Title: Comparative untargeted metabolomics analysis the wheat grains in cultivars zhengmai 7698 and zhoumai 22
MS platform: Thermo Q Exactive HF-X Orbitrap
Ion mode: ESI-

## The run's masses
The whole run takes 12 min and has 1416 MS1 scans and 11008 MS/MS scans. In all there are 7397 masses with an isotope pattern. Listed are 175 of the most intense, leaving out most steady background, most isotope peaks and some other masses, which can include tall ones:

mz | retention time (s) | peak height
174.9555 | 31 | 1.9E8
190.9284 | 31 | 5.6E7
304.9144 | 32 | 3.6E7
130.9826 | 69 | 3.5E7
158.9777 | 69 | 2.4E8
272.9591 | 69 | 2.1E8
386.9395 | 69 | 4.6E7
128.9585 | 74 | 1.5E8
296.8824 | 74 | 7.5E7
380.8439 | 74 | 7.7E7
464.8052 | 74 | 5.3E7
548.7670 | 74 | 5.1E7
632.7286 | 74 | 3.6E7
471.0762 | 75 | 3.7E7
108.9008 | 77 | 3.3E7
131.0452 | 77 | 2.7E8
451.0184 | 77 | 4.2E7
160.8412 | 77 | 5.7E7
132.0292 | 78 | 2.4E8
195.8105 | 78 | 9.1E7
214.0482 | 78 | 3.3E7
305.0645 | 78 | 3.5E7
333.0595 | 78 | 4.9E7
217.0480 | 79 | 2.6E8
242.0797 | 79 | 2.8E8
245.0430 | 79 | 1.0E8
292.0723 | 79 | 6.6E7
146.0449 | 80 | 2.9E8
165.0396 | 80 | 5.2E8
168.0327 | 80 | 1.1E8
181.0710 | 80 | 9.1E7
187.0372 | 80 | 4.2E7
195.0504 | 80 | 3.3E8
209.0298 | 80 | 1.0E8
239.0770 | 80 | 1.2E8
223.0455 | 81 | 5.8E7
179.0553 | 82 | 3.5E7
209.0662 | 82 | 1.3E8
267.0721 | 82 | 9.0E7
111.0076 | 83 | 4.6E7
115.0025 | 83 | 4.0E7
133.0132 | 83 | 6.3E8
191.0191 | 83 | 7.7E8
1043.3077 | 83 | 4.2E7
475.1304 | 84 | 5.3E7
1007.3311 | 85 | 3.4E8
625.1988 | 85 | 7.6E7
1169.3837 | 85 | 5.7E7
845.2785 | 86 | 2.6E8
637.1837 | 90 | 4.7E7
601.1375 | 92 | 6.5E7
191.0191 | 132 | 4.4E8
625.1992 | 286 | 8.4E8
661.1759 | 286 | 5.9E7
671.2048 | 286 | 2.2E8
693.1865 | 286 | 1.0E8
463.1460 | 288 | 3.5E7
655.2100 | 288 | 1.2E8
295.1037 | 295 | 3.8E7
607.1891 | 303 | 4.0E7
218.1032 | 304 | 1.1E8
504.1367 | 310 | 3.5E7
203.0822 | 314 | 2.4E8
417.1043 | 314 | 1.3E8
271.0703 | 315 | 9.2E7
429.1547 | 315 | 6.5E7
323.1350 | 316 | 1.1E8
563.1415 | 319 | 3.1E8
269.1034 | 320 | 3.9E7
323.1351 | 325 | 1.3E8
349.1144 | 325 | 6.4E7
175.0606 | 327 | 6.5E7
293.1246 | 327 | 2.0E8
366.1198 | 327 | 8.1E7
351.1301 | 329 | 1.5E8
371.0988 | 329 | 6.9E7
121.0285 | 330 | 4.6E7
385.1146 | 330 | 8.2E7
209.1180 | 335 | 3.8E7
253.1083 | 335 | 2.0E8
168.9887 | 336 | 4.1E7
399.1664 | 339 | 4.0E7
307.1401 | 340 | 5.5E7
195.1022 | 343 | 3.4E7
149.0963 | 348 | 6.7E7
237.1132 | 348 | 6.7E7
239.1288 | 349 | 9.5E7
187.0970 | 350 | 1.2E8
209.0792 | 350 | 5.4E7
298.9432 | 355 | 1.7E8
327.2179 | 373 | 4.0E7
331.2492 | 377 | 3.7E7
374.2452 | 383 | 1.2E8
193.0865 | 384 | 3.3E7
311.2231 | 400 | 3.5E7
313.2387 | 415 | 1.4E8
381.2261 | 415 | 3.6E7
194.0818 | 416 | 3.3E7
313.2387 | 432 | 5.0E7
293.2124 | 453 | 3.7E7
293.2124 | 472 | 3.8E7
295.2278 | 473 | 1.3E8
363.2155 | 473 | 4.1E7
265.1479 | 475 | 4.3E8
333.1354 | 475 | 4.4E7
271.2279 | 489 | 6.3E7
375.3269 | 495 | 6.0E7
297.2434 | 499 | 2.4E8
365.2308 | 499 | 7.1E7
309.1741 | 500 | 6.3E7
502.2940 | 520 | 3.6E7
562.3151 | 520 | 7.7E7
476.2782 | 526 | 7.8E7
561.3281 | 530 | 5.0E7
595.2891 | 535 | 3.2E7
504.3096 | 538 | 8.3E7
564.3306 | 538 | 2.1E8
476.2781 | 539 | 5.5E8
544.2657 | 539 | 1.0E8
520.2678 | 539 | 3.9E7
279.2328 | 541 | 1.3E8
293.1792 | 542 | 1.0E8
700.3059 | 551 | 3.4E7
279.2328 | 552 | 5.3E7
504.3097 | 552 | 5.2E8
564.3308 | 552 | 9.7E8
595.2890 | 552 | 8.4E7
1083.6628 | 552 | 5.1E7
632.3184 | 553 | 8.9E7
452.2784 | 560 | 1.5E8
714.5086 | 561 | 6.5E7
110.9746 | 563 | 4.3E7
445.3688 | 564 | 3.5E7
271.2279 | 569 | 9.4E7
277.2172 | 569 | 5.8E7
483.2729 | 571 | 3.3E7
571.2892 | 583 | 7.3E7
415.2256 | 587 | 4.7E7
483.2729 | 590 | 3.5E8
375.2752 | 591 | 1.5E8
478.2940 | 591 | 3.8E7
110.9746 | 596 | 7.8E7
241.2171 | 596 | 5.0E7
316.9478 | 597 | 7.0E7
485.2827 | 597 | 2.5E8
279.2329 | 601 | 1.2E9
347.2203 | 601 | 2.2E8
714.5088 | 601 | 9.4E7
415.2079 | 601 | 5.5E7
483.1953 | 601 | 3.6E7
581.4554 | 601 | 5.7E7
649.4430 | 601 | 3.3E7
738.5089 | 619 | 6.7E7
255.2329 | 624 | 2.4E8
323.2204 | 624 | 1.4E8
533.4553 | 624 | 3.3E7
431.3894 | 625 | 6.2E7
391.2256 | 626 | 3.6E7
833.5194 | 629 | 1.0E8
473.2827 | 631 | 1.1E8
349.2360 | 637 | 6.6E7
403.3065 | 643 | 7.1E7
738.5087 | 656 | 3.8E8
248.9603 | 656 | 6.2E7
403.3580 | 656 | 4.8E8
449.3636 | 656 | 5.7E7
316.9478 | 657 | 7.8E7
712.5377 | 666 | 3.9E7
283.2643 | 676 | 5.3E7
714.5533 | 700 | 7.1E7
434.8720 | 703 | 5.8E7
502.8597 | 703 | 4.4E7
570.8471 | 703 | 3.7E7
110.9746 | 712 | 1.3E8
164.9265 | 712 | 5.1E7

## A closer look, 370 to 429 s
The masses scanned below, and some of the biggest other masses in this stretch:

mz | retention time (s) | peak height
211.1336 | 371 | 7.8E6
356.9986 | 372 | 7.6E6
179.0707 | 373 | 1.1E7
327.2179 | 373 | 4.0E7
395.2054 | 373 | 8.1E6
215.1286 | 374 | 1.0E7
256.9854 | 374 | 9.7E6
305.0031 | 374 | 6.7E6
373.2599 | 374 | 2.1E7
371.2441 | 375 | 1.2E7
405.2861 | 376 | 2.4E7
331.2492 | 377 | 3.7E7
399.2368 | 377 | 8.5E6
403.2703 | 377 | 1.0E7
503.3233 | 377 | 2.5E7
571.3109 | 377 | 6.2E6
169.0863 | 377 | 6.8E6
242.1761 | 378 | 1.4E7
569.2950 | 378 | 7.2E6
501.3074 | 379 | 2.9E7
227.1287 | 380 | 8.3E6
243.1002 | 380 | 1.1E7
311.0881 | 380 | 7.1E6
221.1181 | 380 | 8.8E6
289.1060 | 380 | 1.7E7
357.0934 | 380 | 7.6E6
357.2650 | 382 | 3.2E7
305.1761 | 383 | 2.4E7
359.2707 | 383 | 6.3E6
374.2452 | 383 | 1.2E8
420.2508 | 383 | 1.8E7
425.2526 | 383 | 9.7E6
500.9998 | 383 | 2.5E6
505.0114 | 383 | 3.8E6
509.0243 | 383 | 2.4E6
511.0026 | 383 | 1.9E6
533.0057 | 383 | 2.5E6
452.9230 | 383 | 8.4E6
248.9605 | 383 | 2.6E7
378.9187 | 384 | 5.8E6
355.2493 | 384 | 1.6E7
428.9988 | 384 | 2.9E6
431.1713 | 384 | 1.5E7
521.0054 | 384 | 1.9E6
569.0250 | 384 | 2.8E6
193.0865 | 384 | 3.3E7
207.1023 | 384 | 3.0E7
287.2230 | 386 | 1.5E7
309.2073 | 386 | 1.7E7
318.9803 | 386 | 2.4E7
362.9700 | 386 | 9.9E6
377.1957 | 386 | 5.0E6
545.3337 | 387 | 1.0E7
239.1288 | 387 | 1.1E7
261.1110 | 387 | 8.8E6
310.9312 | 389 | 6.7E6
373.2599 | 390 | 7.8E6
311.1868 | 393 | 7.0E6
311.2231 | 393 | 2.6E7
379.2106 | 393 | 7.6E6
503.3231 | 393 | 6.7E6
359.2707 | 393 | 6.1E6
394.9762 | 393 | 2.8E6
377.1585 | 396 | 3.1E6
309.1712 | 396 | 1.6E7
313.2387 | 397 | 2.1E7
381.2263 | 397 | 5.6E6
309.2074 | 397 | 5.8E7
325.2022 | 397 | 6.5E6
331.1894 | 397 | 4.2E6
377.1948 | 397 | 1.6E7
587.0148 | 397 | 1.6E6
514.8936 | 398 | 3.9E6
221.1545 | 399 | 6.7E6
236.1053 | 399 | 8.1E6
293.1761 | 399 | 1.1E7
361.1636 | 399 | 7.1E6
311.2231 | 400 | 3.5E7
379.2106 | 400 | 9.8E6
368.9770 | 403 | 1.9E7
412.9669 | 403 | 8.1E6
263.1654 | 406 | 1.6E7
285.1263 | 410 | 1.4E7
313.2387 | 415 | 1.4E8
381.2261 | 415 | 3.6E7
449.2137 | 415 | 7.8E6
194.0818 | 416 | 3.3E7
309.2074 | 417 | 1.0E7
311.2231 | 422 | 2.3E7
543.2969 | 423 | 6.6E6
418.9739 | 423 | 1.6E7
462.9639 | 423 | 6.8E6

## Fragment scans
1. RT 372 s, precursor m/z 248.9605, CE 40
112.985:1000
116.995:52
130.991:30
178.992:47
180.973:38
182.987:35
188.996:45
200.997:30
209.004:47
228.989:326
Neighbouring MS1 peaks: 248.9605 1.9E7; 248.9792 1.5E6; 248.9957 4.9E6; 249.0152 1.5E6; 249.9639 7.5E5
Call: Reads as salt cluster ion (C4O4F6Na-). Confidence 0.97.

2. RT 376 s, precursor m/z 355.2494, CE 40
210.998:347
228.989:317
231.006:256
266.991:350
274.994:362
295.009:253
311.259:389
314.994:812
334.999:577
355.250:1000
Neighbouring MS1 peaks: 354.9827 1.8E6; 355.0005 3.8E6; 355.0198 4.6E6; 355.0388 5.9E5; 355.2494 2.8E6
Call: No formula scored well. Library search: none. The spectrum may be mixed.

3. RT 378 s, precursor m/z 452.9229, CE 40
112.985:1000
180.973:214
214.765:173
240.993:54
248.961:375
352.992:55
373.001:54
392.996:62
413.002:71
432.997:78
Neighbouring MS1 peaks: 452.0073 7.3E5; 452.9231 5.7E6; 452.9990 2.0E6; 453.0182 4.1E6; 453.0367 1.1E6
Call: Reads as salt cluster ion (C7H7O14Na6-). This scan alone may not settle the call. Confidence 0.89. The spectrum may be mixed.

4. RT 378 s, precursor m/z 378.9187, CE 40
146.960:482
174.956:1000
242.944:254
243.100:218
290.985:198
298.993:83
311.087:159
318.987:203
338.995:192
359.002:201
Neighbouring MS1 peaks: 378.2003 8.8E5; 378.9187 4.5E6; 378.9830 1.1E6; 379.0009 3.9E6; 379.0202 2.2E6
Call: Likely inorganic or metal-containing ion. This scan alone may not settle the call. Confidence 0.78. The spectrum may be mixed.

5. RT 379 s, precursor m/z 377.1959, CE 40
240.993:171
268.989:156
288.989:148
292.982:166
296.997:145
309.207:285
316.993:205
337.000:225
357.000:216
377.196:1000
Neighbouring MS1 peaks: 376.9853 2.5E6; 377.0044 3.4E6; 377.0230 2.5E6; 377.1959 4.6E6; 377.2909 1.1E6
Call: Ion formula probably C21H29O6-. This scan alone may not settle the call. The spectrum may be mixed.

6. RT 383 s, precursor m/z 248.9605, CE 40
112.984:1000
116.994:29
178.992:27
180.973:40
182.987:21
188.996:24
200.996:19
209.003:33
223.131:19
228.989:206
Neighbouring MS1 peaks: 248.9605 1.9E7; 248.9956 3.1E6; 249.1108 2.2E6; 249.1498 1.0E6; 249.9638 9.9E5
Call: Reads as salt cluster ion (C4O4F6Na-). Confidence 0.97.

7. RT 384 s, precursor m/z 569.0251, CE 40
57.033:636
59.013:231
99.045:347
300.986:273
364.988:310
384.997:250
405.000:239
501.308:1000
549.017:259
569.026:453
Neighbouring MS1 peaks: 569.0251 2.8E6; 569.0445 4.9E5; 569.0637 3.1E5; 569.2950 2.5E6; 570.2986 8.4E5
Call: No formula scored well. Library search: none. The spectrum may be mixed.

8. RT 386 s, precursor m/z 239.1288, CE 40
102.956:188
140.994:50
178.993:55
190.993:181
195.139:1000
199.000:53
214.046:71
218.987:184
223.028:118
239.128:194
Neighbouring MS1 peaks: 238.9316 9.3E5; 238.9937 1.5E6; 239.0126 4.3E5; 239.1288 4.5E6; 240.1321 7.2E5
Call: C13H19O4-; most likely C13H20O4 as [M-H]-. No structure assigned.

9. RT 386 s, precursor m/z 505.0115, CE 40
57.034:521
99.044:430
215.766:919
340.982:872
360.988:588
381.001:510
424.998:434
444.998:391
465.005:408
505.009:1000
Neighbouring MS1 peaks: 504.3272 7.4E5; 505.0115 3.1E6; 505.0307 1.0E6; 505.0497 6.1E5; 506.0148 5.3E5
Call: No formula scored well. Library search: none. The spectrum may be mixed.

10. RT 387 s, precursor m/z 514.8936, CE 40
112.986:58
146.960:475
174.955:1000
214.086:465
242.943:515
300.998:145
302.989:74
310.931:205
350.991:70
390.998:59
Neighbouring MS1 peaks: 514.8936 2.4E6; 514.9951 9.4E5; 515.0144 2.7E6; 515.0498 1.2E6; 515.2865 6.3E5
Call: Likely inorganic or metal-containing ion. This scan alone may not settle the call. Confidence 0.78. The spectrum may be mixed.

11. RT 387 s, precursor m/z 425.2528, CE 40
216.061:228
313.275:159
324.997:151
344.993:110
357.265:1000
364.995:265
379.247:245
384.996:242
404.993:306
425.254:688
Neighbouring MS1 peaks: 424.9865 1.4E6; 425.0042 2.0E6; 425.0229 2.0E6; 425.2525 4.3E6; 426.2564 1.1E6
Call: No formula scored well. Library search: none. The spectrum may be mixed.

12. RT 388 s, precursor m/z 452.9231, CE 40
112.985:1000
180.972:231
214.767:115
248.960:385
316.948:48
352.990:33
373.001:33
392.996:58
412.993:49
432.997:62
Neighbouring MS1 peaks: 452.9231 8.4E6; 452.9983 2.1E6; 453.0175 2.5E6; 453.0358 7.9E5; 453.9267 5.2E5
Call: Reads as salt cluster ion (C7H7O14Na6-). Confidence 0.91.

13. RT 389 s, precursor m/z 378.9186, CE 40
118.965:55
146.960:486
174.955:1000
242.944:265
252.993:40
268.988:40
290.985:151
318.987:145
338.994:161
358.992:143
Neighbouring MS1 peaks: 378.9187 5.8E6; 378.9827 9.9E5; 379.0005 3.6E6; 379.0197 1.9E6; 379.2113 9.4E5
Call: Likely inorganic or metal-containing ion. Confidence 0.80. The spectrum may be mixed.

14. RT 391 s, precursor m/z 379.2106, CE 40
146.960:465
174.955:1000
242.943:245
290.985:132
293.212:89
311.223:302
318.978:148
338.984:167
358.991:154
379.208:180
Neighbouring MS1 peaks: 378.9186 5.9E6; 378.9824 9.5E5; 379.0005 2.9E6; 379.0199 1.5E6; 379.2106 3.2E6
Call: Ion formula C19H32NaO6-; adduct and structure open. This ion alone may not settle the call. Some main peaks are unassigned, so the spectrum may be mixed. The spectrum may be mixed.

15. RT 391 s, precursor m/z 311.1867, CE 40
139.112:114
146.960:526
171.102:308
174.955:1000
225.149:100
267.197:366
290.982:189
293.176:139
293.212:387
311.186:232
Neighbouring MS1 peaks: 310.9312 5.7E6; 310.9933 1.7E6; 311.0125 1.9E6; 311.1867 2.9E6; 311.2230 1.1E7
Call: Ion formula probably C17H27O5-. This ion alone may not settle the call. The spectrum may be mixed.

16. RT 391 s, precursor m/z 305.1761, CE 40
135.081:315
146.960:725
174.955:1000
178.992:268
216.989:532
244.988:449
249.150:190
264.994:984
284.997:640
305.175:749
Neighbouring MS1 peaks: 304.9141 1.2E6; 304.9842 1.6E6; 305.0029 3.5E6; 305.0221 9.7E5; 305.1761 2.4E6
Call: Ion formula probably C18H25O4-. Some main peaks are unassigned, so the spectrum may be mixed. The spectrum may be mixed.

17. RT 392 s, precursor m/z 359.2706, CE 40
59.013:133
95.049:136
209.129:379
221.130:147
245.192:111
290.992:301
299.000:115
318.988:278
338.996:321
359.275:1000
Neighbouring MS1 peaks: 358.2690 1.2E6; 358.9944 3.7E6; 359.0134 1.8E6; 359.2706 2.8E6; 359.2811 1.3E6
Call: No formula scored well. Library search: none. The spectrum may be mixed.

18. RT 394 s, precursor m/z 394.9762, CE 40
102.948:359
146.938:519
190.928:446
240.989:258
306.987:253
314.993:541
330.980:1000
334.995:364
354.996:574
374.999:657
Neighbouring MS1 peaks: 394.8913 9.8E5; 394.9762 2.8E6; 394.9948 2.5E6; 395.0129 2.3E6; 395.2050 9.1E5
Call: Reads as iron adduct ion (FeC14H13NO7S-). Confidence 0.54. The spectrum may be mixed.

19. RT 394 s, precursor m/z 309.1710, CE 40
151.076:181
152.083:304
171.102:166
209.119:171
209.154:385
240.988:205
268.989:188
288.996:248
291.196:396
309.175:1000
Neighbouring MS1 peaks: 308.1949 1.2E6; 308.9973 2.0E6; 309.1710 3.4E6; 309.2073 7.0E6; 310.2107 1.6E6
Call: No formula scored well. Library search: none. The spectrum may be mixed.

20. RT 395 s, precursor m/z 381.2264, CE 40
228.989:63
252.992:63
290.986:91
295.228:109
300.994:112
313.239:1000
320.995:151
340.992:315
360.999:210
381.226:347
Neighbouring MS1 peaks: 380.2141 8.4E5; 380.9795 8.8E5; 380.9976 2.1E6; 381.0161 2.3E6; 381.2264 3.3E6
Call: Ion formula probably C19H34NaO6-. This ion alone may not settle the call. The spectrum may be mixed.

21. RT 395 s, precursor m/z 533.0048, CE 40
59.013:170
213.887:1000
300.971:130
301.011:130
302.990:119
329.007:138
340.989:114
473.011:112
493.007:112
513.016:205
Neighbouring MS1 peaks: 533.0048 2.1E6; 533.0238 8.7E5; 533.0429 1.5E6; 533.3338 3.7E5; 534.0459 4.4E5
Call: No formula scored well. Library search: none. The spectrum may be mixed.

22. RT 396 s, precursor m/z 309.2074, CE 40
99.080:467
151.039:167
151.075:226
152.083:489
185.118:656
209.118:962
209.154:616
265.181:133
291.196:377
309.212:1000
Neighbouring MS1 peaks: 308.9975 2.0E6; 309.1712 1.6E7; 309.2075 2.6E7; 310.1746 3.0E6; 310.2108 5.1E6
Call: No formula scored well. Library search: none.

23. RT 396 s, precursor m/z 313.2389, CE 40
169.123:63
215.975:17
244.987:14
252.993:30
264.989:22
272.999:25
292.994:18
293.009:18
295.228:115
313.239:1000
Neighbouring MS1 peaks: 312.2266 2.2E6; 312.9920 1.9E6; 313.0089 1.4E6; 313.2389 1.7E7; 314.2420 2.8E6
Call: No formula scored well. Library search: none.

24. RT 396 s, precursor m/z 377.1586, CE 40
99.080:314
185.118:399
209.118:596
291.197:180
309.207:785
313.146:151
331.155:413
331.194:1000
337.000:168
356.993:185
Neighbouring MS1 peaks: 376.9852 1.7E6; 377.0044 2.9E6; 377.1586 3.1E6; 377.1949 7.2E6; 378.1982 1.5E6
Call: Ion formula C18H24F3O5-; adduct and structure open. This ion alone may not settle the call. Some main peaks are unassigned, so the spectrum may be mixed. The spectrum may be mixed.

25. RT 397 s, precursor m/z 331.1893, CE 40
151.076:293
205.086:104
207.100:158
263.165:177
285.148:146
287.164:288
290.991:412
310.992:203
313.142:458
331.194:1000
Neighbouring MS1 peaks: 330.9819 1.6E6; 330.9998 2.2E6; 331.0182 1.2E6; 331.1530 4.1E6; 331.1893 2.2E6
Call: No formula scored well. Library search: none. The spectrum may be mixed.

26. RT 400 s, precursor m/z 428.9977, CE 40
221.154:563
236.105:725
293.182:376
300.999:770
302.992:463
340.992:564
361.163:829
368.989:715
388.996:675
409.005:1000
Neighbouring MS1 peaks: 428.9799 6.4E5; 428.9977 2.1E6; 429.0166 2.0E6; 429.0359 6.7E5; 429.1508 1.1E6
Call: No formula scored well. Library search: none. The spectrum may be mixed.

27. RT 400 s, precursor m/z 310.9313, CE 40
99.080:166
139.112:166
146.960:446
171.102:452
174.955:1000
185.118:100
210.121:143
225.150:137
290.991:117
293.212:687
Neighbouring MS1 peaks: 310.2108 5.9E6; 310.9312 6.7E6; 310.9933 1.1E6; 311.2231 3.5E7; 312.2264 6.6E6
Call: Likely inorganic or metal-containing ion. This scan alone may not settle the call. Confidence 0.78. The spectrum may be mixed.

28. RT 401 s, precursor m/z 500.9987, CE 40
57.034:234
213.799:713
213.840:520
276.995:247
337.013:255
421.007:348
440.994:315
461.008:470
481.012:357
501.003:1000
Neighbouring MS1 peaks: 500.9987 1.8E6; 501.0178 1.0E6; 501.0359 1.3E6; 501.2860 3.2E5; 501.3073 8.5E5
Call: No formula scored well. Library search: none. The spectrum may be mixed.

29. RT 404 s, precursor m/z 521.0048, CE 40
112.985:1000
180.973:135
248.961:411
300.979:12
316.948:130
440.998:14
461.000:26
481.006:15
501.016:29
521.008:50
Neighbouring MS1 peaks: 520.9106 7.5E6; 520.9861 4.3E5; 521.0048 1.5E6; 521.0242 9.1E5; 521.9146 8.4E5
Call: Likely inorganic or metal-containing ion. Confidence 0.80. The spectrum may be mixed.

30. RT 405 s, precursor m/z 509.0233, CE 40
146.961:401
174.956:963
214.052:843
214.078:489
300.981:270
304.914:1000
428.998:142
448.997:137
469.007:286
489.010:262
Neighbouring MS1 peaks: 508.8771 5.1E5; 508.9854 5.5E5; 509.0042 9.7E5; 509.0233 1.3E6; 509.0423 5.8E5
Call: Likely inorganic or metal-containing ion. This scan alone may not settle the call. Confidence 0.78. The spectrum may be mixed.

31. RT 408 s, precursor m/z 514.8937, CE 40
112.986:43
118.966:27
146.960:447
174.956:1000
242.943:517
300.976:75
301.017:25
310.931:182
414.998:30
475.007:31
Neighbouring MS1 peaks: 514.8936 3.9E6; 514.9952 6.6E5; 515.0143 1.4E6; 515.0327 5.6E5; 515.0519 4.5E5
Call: Likely inorganic or metal-containing ion. Confidence 0.80.

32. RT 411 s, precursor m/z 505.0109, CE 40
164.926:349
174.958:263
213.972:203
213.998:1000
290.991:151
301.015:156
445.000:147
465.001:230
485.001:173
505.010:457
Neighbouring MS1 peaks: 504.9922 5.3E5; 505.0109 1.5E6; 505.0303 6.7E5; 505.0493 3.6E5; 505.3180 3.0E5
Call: No formula scored well. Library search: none. The spectrum may be mixed.

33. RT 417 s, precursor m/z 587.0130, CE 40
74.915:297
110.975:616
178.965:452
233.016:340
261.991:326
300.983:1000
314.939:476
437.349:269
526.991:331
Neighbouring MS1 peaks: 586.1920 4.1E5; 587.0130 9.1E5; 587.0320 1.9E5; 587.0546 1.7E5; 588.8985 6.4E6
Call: Likely inorganic or metal-containing ion. Confidence 0.65.

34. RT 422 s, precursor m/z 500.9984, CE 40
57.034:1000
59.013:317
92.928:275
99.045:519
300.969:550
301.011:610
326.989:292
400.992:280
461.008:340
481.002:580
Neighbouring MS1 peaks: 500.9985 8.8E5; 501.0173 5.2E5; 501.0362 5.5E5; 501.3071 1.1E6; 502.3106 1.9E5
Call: No formula scored well. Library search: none. The spectrum may be mixed.

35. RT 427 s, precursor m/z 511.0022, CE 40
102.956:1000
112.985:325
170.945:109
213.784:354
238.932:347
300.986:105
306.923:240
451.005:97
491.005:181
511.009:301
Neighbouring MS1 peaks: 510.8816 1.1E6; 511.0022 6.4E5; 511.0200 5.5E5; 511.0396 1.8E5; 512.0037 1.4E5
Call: Likely inorganic or metal-containing ion. Confidence 0.65. The spectrum may be mixed.

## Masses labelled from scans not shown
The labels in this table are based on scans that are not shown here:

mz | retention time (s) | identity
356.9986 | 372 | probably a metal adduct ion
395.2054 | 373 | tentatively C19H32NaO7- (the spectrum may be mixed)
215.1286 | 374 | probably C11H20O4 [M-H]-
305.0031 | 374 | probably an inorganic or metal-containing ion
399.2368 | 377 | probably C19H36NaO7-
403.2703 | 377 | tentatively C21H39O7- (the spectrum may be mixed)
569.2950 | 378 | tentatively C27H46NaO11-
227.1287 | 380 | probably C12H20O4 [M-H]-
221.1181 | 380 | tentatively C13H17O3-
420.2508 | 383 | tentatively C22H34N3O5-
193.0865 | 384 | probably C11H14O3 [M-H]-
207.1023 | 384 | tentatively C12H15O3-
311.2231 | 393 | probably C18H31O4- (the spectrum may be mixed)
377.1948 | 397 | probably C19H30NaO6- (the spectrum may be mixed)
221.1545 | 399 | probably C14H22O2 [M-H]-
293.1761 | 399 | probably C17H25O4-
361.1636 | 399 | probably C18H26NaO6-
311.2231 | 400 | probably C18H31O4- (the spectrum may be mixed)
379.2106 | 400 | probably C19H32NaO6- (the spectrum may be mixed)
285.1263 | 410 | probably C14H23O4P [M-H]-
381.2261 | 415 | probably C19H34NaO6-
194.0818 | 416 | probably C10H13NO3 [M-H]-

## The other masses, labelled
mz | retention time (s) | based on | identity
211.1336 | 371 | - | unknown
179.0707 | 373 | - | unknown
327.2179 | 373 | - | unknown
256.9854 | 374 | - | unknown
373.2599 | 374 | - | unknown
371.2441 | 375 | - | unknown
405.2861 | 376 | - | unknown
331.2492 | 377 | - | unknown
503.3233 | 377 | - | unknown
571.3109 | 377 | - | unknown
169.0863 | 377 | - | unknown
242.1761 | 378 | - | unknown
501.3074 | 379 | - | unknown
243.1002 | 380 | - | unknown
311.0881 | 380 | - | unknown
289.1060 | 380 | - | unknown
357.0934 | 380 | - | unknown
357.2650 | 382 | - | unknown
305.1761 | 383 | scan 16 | tentatively C18H25O4- (the spectrum may be mixed)
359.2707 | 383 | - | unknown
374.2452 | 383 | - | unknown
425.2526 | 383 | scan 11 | unknown
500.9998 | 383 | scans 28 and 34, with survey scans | probably an isotope peak of 499.0031
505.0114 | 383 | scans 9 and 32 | unknown
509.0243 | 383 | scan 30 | probably an inorganic or metal-containing ion
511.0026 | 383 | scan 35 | probably an inorganic or metal-containing ion
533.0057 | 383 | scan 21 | unknown
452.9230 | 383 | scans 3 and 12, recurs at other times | probably a salt cluster ion (perhaps background, or a peak's tail)
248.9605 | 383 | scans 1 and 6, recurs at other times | probably a salt cluster ion (perhaps background, or a peak's tail)
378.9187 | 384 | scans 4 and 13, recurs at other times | probably an inorganic or metal-containing ion (perhaps background, or a peak's tail)
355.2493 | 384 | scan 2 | unknown
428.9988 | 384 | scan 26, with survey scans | probably an isotope peak of 427.0022
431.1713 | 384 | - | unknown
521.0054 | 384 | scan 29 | probably an inorganic or metal-containing ion
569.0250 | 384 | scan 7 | unknown
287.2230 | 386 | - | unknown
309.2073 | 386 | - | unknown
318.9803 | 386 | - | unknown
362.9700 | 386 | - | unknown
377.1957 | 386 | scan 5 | tentatively C21H29O6- (the spectrum may be mixed)
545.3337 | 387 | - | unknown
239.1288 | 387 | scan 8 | probably C13H20O4 [M-H]-
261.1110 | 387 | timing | probably [M+Na-2H]- of the molecule that gives 239.1288 (C13H20O4)
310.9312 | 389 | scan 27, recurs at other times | probably an inorganic or metal-containing ion (perhaps background, or a peak's tail)
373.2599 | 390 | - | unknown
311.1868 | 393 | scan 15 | tentatively C17H27O5- (the spectrum may be mixed)
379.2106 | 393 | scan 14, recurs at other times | probably C19H32NaO6- (the spectrum may be mixed) (perhaps background, or a peak's tail)
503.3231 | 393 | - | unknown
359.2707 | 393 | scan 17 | unknown
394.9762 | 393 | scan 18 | probably an iron adduct ion
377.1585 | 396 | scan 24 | probably C18H24F3O5- (the spectrum may be mixed)
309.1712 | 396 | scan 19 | unknown
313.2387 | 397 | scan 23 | unknown
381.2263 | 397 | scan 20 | tentatively C19H34NaO6- (the spectrum may be mixed)
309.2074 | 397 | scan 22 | unknown
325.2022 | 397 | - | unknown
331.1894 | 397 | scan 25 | unknown
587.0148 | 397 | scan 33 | probably an inorganic or metal-containing ion
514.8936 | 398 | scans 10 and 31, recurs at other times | probably an inorganic or metal-containing ion (perhaps background, or a peak's tail)
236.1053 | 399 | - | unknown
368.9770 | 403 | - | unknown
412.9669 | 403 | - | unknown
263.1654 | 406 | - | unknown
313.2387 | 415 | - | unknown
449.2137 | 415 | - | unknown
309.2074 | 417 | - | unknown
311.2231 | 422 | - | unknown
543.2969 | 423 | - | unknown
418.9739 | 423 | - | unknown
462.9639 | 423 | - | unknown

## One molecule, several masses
- At 387 s, 2 masses probably come from one molecule, C13H20O4: 239.1288 [M-H]- and 261.1110 [M+Na-2H]-.